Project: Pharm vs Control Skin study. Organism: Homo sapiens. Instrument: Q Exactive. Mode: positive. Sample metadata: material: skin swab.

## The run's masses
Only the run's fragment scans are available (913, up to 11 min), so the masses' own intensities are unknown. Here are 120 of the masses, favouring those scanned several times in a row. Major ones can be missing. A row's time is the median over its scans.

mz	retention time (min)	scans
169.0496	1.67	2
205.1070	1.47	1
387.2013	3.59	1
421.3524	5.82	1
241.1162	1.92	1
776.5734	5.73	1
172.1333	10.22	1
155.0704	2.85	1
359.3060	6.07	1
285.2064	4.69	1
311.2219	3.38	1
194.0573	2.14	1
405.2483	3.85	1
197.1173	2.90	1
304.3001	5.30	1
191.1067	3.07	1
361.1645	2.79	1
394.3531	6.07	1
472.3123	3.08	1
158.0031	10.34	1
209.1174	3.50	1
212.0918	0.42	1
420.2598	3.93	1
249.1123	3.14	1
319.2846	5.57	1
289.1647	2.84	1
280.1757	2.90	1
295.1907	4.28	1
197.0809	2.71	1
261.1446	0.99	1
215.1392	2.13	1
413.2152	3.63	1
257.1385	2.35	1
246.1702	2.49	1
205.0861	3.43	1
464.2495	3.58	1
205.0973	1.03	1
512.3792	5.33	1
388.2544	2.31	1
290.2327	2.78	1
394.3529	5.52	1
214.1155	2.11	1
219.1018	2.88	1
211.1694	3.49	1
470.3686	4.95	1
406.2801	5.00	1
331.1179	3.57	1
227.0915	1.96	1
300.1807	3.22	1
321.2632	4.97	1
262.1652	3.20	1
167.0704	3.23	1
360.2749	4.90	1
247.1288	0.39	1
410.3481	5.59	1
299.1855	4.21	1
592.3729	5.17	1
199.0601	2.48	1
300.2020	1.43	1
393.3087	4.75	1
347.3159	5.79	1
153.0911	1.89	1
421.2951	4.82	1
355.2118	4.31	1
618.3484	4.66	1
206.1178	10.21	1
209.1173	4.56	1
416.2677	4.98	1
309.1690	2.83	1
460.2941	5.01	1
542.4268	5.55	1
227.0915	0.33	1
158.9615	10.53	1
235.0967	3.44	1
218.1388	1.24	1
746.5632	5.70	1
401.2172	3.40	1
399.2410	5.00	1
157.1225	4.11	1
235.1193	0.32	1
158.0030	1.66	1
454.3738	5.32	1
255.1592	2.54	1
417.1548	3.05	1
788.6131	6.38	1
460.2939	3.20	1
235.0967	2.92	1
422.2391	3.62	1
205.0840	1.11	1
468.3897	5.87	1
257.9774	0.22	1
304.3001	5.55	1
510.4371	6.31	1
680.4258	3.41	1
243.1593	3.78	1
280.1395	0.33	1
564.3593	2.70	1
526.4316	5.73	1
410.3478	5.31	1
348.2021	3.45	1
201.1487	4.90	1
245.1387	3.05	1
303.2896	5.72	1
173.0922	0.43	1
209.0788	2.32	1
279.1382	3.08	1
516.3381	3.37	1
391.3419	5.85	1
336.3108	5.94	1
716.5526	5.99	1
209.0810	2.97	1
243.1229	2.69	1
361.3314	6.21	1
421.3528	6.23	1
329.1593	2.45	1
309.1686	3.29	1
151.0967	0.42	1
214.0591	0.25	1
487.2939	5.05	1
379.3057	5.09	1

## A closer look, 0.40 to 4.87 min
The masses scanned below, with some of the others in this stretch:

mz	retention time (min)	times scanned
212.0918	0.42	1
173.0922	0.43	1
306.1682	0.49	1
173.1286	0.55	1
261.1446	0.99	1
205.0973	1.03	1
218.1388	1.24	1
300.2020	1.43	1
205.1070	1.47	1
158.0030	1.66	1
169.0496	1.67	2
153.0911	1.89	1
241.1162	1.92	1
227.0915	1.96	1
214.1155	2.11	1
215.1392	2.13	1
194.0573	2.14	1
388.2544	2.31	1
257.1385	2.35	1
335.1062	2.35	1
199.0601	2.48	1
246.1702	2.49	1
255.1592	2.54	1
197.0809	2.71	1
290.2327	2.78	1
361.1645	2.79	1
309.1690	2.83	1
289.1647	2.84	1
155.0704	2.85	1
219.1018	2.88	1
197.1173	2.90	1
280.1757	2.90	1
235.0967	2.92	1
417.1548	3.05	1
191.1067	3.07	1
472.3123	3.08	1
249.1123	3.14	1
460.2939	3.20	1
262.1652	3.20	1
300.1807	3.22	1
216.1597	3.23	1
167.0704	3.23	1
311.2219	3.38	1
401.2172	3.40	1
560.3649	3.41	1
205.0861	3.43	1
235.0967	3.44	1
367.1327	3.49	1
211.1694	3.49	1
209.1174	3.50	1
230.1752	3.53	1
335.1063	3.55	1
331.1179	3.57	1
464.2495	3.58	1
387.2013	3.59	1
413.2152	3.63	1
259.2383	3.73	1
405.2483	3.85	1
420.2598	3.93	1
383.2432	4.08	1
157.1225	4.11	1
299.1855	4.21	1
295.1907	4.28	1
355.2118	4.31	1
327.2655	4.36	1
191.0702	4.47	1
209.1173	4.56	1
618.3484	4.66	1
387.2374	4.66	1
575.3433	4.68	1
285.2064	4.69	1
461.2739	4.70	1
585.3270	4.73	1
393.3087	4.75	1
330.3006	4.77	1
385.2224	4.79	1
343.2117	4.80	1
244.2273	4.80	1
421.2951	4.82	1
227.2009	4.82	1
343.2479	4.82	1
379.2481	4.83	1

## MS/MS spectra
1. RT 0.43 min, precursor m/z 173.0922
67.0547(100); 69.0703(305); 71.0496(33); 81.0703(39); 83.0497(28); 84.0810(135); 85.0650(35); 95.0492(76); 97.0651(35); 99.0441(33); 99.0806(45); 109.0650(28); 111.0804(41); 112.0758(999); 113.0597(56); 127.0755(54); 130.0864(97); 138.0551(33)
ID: Peaks explained: 112.0758 C6H10NO+, 84.0810 C5H10N+, 69.0703 C5H9+. Ion C7H13N2O3+, likely [M+H]+ of C7H12N2O3; structure open.

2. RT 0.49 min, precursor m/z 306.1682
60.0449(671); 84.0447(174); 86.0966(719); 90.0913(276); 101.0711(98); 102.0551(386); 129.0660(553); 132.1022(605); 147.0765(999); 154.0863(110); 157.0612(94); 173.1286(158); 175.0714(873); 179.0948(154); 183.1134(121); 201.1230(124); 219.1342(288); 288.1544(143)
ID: Low-mass fragments fit 132.1022 C6H14NO2+, 129.0660 C5H9N2O2+, 102.0551 C4H8NO2+, 86.0966 C5H12N+, 60.0449 C2H6NO+. Commonly read as 86.0966 (leucine or isoleucine immonium), though other structures fit.

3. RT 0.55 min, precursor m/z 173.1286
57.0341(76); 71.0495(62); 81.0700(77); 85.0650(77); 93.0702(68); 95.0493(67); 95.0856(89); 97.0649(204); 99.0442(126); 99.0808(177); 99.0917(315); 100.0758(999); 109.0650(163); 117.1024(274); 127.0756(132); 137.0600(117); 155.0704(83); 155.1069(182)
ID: Fragment formulas: 117.1024 C5H13N2O+, 100.0758 C5H10NO+, 99.0917 C5H11N2+, 97.0649 C6H9O+. Ion C8H17N2O2+, likely [M+H]+ of C8H16N2O2; structure open.
Possible structures for C8H16N2O2 [M+H]+ (probability): N-[2-(propanoylamino)ethyl]propanamide, CCC(=O)NCCNC(=O)CC 0.08; CCC(=O)NCCCCNC=O (in silico) 0.07; none of these 0.85

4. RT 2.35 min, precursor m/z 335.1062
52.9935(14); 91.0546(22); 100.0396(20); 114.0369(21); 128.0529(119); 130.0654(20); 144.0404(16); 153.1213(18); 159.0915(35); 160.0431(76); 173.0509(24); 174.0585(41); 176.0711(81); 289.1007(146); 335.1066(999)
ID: Fragment formulas: 289.1007 C15H17N2O2S+, 176.0711 C10H10NO2+, 174.0585 C7H12NO2S+, 160.0431 C6H10NO2S+, 159.0915 C10H11N2+, 128.0529 C6H10NS+. [M+H]+ of Penicillin G (C16H18N2O4S); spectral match. CC1(C)SC2C(NC(=O)Cc3ccccc3)C(=O)N2C1C(=O)O

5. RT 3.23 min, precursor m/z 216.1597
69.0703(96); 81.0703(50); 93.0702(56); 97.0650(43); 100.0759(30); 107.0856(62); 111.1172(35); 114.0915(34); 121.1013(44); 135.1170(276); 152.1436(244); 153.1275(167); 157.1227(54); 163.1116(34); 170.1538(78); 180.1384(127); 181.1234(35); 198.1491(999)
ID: Fragment formulas: 198.1491 C11H20NO2+, 180.1384 C11H18NO+, 153.1275 C10H17O+, 152.1436 C10H18N+, 135.1170 C10H15+, 69.0703 C5H9+. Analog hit: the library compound | CCCC(C)CC(CN)CC(=O)O | [M+H]+ | delta +27.9949 | +CO. Likely C11H21NO3, observed as [M+H]+. The formula is firmer than the structure.

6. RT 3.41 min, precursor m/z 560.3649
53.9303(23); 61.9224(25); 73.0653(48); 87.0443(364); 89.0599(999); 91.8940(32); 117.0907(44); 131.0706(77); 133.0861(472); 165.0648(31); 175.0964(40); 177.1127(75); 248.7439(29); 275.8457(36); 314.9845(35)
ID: Assigned product ions: 133.0861 C6H13O3+, 131.0706 C6H11O3+, 89.0599 C4H9O2+, 87.0443 C4H7O2+. Ion C25H54NO12+, likely [M+NH4]+ of C25H50O12; structure open.
Possible structures for C25H50O12 [M+NH4]+ (probability): C=CCOCCOCCOCCOCCOCCOCCOCCOCCOCCOCCOCCO 0.44; CC(C)(C)OC(=O)CCOCCOCCOCCOCCOCCOCCOCCOCCOCCO 0.05; C=C(C)OCCOCCOCCOCCOCCOCCOCCOCCOCCOCCOCCO (in silico) 0.03; none of these 0.48

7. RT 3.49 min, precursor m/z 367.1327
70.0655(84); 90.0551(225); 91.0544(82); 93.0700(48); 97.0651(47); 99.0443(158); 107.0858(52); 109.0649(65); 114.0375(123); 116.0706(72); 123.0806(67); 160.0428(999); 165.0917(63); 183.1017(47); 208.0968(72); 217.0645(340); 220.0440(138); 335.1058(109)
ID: Neutral losses: CH4O to 335.1058. Peaks explained: 160.0428 C6H10NO2S+, 114.0375 C5H8NS+, 99.0443 C5H7O2+, 90.0551 C3H8NO2+. [M+H]+ of C17H22N2O5S; best candidate, uncertain: COC(=O)C(NC(=O)Cc1ccccc1)C1NC(C(=O)O)C(C)(C)S1.
Possible structures for C17H22N2O5S [M+H]+ (probability): COC(=O)C(NC(=O)Cc1ccccc1)C1NC(C(=O)O)C(C)(C)S1 0.60; none of these 0.40

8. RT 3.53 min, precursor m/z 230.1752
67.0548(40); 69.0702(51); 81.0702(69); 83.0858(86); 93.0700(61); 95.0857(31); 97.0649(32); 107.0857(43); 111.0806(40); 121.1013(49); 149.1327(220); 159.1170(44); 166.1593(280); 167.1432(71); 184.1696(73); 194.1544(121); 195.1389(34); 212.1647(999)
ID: Fragments: 212.1647 C12H22NO2+, 166.1593 C11H20N+. Ion C12H24NO3+, likely [M+H]+ of C12H23NO3; structure open.
Possible structures for C12H23NO3 [M+H]+ (probability): 12-amino-12-oxododecanoic acid, NC(=O)CCCCCCCCCCC(=O)O (in silico) 0.21; none of these 0.79

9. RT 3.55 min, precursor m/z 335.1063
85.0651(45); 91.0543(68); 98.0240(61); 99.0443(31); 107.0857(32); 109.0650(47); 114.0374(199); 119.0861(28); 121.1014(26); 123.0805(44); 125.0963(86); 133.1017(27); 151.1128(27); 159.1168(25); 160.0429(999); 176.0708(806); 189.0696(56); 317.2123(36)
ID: Diagnostic: 91.0543 benzyl/tropylium. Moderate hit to Penicillin G, CC1(C)SC2C(NC(=O)Cc3ccccc3)C(=O)N2C1C(=O)O; C16H18N2O4S as [M+H]+. The formula is firmer than the structure.

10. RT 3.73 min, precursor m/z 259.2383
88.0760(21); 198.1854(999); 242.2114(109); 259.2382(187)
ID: Fragments: 242.2114 C14H28NO2+, 198.1854 C12H24NO+. Ion C14H31N2O2+, likely [M+H]+ of C14H30N2O2; structure open.
Possible structures for C14H30N2O2 [M+H]+ (probability): N-[2-(2-hydroxyethylamino)ethyl]decanamide, CCCCCCCCCC(=O)NCCNCCO 0.15; none of these 0.85

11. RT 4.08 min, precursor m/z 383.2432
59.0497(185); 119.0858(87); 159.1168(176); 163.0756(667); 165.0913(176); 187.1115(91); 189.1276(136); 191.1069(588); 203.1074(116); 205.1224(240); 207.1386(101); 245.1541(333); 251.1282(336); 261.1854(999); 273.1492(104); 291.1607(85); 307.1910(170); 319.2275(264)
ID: Peaks explained: 261.1854 C17H25O2+, 163.0756 C10H11O2+. Level 4: C21H35O6+.

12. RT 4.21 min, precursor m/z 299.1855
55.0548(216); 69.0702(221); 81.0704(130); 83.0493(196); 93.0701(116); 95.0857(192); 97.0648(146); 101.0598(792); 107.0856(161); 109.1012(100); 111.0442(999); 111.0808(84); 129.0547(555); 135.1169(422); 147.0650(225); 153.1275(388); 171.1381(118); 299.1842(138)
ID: Assigned product ions: 135.1169 C10H15+, 129.0547 C6H9O3+, 111.0442 C6H7O2+, 101.0598 C5H9O2+. The ion is C16H27O5+.

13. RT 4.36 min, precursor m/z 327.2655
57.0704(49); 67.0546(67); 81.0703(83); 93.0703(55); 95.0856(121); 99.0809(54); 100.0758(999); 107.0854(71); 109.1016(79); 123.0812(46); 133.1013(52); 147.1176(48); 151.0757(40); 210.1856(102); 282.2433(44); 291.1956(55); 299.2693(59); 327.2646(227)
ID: The ion is C18H35N2O3+.

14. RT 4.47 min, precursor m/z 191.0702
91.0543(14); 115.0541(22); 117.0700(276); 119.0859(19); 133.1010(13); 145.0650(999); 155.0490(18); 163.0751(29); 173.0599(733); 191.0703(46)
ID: Fragments: 173.0599 C11H9O2+, 145.0650 C10H9O+, 117.0700 C9H9+. The ion is C11H11O3+.

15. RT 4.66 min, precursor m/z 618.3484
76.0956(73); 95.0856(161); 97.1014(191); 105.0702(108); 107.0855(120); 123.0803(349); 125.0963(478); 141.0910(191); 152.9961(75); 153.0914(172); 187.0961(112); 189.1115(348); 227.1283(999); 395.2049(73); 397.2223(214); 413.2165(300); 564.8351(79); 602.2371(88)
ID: Tentative composition C30H52NO12+. This ion alone may not settle the call.

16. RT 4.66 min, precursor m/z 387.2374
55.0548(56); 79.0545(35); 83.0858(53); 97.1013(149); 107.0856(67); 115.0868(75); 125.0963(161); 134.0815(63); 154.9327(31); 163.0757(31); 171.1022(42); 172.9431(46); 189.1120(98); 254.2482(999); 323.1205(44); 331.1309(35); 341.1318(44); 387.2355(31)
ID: Assigned ions: 125.0963 C8H13O+, 97.1013 C7H13+. Tentative composition C20H35O7+. Much of the strong signal is not assigned to this ion.

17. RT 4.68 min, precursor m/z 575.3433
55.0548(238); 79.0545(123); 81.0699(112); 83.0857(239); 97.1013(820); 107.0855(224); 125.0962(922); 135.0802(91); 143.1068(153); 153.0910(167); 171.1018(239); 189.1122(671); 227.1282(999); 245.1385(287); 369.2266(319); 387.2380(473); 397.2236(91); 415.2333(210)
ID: Assigned ions: 227.1282 C12H19O4+, 189.1122 C9H17O4+, 125.0962 C8H13O+, 97.1013 C7H13+. Tentative composition C29H51O11+.

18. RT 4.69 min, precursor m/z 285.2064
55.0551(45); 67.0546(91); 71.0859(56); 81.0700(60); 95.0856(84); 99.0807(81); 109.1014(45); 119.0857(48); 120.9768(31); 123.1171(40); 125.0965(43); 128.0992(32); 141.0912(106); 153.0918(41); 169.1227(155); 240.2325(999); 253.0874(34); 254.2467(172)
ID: Fragment formulas: 169.1227 C10H17O2+, 141.0912 C8H13O2+, 99.0807 C6H11O+, 95.0856 C7H11+, 81.0700 C6H9+, 67.0546 C5H7+. Ion C16H29O4+, likely [M+H]+ of C16H28O4; structure open. Much of the strong signal is not assigned to this ion.

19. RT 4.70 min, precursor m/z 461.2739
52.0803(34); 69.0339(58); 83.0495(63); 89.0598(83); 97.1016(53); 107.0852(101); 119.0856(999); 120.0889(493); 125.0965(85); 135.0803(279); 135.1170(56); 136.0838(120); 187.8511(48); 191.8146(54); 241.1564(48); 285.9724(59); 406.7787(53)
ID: Ion C23H41O9+, likely [M+H]+ of C23H40O9; structure open. This scan alone may not settle the call.

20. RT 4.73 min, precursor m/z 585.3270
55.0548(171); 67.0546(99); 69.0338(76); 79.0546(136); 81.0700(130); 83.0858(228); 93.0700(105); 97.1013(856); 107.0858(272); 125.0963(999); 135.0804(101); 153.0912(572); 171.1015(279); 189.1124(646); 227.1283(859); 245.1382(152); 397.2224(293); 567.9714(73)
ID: Assigned ions: 227.1283 C12H19O4+, 125.0963 C8H13O+, 97.1013 C7H13+. Tentative composition C30H49O11+.

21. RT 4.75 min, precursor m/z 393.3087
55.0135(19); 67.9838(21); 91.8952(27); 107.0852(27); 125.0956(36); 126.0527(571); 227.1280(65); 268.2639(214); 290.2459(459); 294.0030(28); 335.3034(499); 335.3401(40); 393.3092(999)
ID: Peaks explained: 335.3034 C19H40N2NaO+, 290.2459 C17H33NNaO+, 268.2639 C17H34NO+, 126.0527 C4H9NNaO2+, 125.0956 C8H13O+, 107.0852 C8H11+. [M+Na]+ of C21H42N2O3; probably Myristamidopropyl betaine, CCCCCCCCCCCCCC(=O)NCCC[N+](C)(C)CC(=O)[O-] or a near isomer.

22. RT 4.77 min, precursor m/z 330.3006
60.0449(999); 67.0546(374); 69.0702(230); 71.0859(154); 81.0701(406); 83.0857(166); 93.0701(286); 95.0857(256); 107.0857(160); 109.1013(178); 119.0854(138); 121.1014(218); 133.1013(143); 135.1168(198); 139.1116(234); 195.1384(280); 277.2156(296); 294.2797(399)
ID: Peaks explained: 294.2797 C19H36NO+, 95.0857 C7H11+, 93.0701 C7H9+, 81.0701 C6H9+, 67.0546 C5H7+, 60.0449 C2H6NO+. Ion C19H40NO3+, likely [M+H]+ of C19H39NO3; structure open.

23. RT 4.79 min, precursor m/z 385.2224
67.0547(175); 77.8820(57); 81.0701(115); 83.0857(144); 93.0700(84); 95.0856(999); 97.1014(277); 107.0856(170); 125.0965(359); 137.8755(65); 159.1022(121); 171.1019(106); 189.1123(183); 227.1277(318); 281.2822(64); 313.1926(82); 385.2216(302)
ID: Low-mass fragments fit 125.0965 C8H13O+, 107.0856 C8H11+, 97.1014 C7H13+, 95.0856 C7H11+, 67.0547 C5H7+. Ranked ion formulas (unconfirmed): C20H33O7+, score 0.85.

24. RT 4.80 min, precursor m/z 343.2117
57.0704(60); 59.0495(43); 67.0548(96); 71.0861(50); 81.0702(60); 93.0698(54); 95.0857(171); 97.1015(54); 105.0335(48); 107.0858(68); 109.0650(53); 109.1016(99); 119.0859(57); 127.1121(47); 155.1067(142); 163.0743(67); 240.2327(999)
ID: The ion is C18H31O6+. This scan alone may not settle the call. Much of the strong signal is not assigned to this ion.

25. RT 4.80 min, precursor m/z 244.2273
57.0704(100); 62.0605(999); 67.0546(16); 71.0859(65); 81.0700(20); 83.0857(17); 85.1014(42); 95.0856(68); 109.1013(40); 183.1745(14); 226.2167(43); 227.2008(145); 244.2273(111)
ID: Neutral losses: H3N (ammonia) to 227.2008. [M+H]+, C14H29NO2, CCCCCCCCCCCC(=O)NCCO, N-lauroylethanolamine [level 2] Chain isomers are possible.

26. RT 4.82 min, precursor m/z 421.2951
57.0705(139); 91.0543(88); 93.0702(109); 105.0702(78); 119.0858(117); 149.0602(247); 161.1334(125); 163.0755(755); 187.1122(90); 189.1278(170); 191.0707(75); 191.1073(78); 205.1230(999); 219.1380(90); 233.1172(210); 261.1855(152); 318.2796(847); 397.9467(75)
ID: Fragment formulas: 205.1230 C13H17O2+, 163.0755 C10H11O2+. Ion C25H41O5+, likely [M+H]+ of C25H40O5; structure open.

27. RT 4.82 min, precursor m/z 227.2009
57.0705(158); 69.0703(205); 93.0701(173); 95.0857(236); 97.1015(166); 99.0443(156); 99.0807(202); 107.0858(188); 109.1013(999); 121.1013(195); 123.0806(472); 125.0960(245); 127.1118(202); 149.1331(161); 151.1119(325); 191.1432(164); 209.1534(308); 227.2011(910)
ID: Appears at about the same time as scan 25, and the two masses fit one molecule, C14H29NO2, as [M+H]+ there and [M+H-NH3]+ here. So this ion is probably C14H27O2+.

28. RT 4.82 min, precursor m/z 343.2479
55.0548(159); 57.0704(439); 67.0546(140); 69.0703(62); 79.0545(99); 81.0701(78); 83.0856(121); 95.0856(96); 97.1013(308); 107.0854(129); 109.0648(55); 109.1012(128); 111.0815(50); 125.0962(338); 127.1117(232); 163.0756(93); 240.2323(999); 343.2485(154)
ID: Assigned product ions: 125.0962 C8H13O+, 57.0704 C4H9+. The ion is C19H35O5+.

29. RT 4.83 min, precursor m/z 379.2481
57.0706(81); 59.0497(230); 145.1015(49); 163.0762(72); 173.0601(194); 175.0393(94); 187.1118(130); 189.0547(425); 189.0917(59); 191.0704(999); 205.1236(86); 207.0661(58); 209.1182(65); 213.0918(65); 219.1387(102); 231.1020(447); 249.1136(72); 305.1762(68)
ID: Assigned ions: 191.0704 C11H11O3+, 189.0547 C11H9O3+, 173.0601 C11H9O2+, 59.0497 C3H7O+. Ion C22H35O5+, likely [M+H]+ of C22H34O5; structure open.

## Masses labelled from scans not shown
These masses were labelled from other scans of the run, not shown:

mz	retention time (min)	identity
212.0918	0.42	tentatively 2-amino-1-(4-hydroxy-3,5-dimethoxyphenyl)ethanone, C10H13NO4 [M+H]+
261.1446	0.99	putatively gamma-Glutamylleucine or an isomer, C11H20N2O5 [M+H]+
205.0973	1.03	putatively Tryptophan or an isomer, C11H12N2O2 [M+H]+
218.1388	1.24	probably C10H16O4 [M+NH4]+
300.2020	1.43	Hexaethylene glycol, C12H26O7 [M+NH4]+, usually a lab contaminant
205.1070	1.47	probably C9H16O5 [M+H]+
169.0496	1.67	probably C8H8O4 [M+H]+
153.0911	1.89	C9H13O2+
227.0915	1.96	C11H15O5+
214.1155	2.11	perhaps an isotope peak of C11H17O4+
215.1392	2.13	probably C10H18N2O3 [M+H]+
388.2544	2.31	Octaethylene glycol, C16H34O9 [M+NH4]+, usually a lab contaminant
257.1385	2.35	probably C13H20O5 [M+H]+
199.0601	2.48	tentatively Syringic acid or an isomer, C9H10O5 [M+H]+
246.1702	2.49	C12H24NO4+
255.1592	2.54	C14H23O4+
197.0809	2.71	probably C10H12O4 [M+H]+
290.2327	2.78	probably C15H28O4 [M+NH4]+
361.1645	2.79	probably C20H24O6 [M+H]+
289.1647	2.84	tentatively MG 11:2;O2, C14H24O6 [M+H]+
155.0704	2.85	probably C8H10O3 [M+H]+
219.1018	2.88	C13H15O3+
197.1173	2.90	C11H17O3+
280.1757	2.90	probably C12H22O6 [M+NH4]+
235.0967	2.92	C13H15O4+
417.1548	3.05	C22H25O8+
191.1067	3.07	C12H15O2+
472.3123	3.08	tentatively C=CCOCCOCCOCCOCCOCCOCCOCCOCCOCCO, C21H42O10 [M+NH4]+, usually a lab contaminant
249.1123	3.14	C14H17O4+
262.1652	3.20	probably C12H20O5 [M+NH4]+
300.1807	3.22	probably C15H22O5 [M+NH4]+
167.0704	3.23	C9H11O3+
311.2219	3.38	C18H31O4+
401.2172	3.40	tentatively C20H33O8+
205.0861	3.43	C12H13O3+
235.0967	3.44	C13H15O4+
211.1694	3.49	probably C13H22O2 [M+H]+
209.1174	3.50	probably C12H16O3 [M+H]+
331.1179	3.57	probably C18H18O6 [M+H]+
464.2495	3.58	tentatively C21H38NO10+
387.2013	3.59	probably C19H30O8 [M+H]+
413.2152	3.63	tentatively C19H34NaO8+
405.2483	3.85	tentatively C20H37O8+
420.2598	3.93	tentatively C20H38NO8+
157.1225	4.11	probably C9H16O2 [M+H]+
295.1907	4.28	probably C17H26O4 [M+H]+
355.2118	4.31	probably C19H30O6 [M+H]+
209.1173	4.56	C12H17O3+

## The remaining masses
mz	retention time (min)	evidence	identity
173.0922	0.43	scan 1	probably C7H12N2O3 [M+H]+
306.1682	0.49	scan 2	unassigned
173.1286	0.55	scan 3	probably C8H16N2O2 [M+H]+
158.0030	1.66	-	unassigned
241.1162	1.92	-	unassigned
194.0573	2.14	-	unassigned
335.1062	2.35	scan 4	putatively Penicillin G, C16H18N2O4S [M+H]+
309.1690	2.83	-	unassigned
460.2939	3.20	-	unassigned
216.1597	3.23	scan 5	probably C11H21NO3 [M+H]+
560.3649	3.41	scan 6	probably C25H50O12 [M+NH4]+
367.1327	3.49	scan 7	tentatively COC(=O)C(NC(=O)Cc1ccccc1)C1NC(C(=O)O)C(C)(C)S1, C17H22N2O5S [M+H]+
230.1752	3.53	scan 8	probably C12H23NO3 [M+H]+
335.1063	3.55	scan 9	tentatively Penicillin G or an isomer, C16H18N2O4S [M+H]+
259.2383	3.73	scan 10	probably C14H30N2O2 [M+H]+
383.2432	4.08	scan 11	C21H35O6+
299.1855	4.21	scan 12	C16H27O5+
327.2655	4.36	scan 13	C18H35N2O3+
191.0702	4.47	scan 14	C11H11O3+
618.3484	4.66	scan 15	tentatively C30H52NO12+
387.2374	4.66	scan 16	tentatively C20H35O7+ (the spectrum may be mixed)
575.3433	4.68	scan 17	tentatively C29H51O11+
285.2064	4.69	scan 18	probably C16H28O4 [M+H]+ (the spectrum may be mixed)
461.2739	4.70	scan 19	probably C23H40O9 [M+H]+
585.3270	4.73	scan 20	tentatively C30H49O11+
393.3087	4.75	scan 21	likely Myristamidopropyl betaine or an isomer, C21H42N2O3 [M+Na]+, usually a lab contaminant
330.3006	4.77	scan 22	probably C19H39NO3 [M+H]+
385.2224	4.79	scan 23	unassigned
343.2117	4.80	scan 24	probably C18H31O6+ (the spectrum may be mixed)
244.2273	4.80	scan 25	putatively N-lauroylethanolamine or an isomer, C14H29NO2 [M+H]+
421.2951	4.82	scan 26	probably C25H40O5 [M+H]+
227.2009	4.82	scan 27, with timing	probably [M+H-NH3]+ of the molecule that gives 244.2273 (putatively N-lauroylethanolamine or an isomer)
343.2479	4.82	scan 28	C19H35O5+
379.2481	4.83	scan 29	probably C22H34O5 [M+H]+

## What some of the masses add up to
- At 4.80 min, 2 masses probably come from one molecule, putatively N-lauroylethanolamine or an isomer (C14H29NO2): 244.2273 [M+H]+ and 227.2009 [M+H-NH3]+.